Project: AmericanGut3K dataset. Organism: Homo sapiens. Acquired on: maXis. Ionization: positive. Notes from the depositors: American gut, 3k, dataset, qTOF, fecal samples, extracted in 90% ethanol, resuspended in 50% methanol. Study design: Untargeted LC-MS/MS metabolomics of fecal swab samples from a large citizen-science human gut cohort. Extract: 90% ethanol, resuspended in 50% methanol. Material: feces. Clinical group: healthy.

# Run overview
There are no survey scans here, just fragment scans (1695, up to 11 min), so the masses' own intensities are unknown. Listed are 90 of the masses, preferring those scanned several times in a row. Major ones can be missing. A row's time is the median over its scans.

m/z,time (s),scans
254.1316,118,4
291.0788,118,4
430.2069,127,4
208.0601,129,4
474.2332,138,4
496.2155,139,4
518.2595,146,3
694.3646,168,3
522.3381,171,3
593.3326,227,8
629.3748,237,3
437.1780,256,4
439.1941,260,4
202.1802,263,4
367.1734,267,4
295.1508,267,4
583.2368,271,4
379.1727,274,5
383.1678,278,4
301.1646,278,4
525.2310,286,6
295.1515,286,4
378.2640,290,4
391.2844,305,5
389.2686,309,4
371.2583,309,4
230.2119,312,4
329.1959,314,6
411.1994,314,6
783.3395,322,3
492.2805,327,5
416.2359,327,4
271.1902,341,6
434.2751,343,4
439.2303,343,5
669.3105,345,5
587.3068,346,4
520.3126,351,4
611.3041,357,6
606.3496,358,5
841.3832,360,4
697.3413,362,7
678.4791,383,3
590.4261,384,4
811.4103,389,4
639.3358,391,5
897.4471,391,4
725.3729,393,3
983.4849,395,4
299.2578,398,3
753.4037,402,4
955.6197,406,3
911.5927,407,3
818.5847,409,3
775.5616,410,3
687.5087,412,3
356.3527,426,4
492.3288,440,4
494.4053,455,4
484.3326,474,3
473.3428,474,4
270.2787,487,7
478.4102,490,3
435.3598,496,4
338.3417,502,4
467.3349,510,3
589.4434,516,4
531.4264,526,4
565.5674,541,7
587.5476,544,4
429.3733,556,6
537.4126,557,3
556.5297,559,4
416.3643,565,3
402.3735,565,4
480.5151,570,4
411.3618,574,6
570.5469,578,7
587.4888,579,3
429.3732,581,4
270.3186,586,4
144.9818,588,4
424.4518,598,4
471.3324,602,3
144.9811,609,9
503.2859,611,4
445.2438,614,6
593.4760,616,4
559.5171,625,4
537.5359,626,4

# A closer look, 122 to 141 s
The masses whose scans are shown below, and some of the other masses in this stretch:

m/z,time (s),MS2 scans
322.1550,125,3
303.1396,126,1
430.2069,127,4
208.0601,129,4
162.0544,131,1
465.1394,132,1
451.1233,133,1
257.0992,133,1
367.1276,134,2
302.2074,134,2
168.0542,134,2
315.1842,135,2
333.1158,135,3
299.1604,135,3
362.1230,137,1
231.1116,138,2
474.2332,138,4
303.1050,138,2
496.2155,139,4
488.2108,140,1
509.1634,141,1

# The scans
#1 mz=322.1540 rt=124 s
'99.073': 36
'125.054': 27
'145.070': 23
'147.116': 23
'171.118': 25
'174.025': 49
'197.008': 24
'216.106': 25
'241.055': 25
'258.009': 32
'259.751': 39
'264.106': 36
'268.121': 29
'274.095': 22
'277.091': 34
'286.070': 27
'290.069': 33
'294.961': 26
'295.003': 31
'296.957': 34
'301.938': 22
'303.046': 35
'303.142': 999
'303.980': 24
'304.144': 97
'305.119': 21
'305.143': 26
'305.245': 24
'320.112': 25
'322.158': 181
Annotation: Ion formula probably C19H20N3O2+. This scan alone may not settle the call.

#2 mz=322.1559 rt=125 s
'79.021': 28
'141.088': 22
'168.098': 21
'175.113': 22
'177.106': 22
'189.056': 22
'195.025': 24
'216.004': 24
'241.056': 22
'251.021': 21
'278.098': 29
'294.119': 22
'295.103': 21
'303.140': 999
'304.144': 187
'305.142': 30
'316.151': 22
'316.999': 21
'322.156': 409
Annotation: Ion formula probably C19H20N3O2+. This scan alone may not settle the call.

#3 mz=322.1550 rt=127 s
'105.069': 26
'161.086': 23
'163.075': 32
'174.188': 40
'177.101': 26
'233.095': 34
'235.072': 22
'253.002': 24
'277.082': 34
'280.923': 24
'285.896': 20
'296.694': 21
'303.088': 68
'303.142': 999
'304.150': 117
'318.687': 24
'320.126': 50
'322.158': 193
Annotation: Ion formula probably C19H20N3O2+. This scan alone may not settle the call.

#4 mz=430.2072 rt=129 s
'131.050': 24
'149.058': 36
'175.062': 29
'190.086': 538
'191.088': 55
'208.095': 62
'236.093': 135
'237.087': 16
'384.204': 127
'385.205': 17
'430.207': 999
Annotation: Not annotated.

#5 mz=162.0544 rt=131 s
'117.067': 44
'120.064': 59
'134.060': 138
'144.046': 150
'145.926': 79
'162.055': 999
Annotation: The ion is C9H8NO2+. This scan alone may not settle the call.

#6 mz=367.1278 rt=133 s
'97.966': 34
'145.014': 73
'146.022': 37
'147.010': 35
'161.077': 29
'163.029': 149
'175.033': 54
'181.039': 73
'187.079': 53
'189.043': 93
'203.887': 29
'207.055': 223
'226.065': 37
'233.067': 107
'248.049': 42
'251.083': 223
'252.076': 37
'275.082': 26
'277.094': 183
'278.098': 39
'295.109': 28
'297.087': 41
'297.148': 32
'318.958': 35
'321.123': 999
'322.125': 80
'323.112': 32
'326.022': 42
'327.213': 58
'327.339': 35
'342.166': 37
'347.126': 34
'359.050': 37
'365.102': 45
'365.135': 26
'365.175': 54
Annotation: Ion formula probably C20H19N2O5+. This scan alone may not settle the call.
Fragment ions: 207.055 C13H7N2O+; 233.067 C12H11NO4+•; 277.094 C14H15NO5+•; 297.087 C16H13N2O4+; 321.123 C19H17N2O3+

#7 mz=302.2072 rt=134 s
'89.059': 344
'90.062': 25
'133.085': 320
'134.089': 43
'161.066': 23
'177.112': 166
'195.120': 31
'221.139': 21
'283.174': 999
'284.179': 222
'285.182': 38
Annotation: Likely magnesium adduct ion: MgC16H31O2Na+.

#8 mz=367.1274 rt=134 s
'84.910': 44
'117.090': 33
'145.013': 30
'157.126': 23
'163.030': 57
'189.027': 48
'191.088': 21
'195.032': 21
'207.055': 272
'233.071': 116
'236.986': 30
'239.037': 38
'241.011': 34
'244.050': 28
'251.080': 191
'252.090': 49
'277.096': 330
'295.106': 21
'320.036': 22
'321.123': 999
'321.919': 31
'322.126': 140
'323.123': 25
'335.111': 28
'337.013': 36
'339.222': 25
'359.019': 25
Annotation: Ion C20H19N2O5+, likely [M+H]+ of C20H18N2O5; structure open. This scan alone may not settle the call.
Fragment ions: 207.055 C13H7N2O+; 233.071 C15H9N2O+; 251.080 C15H11N2O2+; 277.096 C17H13N2O2+; 321.123 C19H17N2O3+

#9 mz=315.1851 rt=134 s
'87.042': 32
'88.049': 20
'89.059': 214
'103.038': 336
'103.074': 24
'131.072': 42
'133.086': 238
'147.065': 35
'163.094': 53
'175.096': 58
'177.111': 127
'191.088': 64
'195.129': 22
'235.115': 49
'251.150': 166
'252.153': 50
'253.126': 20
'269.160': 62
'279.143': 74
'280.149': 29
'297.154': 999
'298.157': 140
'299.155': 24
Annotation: Likely magnesium adduct ion: MgC15H31O3S+.

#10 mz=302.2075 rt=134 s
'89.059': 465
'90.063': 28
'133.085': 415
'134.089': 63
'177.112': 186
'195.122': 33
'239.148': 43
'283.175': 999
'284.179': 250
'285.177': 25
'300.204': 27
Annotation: Likely magnesium adduct ion: MgC16H31O2Na+.

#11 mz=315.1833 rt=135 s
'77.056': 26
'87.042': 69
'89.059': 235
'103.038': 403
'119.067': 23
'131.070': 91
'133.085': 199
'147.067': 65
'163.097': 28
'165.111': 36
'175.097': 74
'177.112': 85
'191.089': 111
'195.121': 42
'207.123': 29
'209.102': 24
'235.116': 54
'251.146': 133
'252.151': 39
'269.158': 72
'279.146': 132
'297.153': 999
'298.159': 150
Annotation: Likely magnesium adduct ion: MgC15H31O3S+.

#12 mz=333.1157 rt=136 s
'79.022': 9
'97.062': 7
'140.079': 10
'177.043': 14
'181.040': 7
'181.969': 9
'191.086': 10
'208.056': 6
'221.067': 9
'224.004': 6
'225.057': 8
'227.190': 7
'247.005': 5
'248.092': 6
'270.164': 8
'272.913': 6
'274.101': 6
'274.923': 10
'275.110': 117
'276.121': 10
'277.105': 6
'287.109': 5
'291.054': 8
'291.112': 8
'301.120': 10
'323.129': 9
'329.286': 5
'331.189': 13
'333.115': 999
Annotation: Ion formula probably C12H22NaO9+.
Fragment ions: 97.062 C4H10NaO+; 247.005 C6H8NaO9+; 275.110 C10H20NaO7+; 287.109 C11H20NaO7+; 333.115 precursor

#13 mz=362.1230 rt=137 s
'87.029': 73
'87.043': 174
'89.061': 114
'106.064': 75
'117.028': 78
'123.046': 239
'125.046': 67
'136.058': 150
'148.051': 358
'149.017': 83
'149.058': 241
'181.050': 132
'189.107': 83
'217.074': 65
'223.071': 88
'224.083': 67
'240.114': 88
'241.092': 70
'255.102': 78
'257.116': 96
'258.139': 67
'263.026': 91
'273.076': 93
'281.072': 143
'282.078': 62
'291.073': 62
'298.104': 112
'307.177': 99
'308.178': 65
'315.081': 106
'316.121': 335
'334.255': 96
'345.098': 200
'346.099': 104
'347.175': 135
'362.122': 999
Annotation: Ion formula probably C18H20NO7+.

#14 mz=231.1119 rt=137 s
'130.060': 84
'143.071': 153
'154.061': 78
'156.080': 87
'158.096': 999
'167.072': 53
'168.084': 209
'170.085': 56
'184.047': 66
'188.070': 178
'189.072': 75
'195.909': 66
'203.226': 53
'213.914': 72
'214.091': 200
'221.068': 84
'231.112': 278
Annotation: [M+H]+ of C13H14N2O2, probably Tetrahydroharman-3-carboxylic acid, CC1NC(C(=O)O)Cc2c1[nH]c1ccccc21. Class: Harmala alkaloids. This scan alone may not settle the call.
Fragment ions: 156.080 C11H10N+; 158.096 C11H12N+; 188.070 C11H10NO2+; 231.112 precursor
Chance of each structure for C13H14N2O2 [M+H]+: 0.79 Tetrahydroharman-3-carboxylic acid, CC1NC(C(=O)O)Cc2c1[nH]c1ccccc21; 0.21 none of these

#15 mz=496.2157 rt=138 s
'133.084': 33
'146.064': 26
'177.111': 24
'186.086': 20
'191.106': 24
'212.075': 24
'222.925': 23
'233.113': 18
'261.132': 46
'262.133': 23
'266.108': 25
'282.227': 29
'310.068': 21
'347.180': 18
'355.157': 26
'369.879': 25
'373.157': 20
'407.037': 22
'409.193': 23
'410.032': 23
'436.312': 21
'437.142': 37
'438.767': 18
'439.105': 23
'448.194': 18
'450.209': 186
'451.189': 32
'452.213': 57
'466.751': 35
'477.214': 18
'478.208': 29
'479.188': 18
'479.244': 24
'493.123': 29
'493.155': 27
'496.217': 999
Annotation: Neutral losses: CH2O2 to 450.209, C3H9N to 437.142.

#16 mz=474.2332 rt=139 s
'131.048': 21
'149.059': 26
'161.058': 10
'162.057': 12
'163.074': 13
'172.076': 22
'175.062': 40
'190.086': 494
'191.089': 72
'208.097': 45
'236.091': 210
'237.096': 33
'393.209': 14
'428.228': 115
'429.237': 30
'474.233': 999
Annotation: Candidate ion formulas, none certain: C23H40NO5S2+, score 0.21. Neutral losses: CH2O2 to 428.228.

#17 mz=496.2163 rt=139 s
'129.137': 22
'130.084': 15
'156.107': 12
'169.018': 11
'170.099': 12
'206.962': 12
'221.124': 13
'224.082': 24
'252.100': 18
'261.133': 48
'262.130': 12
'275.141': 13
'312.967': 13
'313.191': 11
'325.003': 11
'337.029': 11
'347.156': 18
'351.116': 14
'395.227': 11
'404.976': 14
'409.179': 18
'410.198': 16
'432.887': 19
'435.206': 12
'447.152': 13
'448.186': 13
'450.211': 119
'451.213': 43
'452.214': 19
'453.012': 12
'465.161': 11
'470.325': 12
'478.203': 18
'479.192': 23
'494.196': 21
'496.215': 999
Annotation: Neutral losses: H2O to 478.203, CH2O2 to 450.211.

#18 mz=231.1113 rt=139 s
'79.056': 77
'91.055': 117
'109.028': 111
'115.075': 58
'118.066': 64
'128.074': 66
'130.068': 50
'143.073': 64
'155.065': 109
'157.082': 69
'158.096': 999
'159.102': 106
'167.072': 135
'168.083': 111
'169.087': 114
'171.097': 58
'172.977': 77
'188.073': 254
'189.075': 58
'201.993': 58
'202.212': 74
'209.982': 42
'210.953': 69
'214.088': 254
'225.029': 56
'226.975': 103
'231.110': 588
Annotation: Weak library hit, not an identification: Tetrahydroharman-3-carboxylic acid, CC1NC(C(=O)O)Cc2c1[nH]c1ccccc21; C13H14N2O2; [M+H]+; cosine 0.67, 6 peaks. Candidate ion formulas, none certain: C13H15N2O2+, score 0.55. Top candidate: [M+H]+ of C13H14N2O2. Under C13H15N2O2+: peaks explained: 158.096 C11H12N+, 118.066 C8H8N+, 115.075 C6H11O2+, 109.028 C6H5O2+.

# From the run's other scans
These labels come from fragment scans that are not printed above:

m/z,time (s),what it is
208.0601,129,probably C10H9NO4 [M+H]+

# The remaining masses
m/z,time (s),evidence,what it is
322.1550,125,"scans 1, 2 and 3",tentatively C19H20N3O2+
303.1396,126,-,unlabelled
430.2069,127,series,"likely a PEG-type polymer or detergent, one of a series 44.026 Da apart in neutral mass"
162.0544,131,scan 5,probably C9H8NO2+
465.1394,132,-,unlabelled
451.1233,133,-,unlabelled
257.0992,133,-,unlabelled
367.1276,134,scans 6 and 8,probably C20H18N2O5 [M+H]+
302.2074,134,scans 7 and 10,probably a magnesium adduct ion
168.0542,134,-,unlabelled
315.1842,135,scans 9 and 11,"probably a magnesium adduct ion, in a PEG-type series, so probably a contaminant"
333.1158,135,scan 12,tentatively C12H22NaO9+
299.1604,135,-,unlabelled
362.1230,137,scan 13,tentatively C18H20NO7+
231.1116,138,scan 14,"likely Tetrahydroharman-3-carboxylic acid, C13H14N2O2 [M+H]+"
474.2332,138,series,"likely a PEG-type polymer or detergent, one of a series 44.026 Da apart in neutral mass"
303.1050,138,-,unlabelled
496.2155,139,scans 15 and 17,unlabelled
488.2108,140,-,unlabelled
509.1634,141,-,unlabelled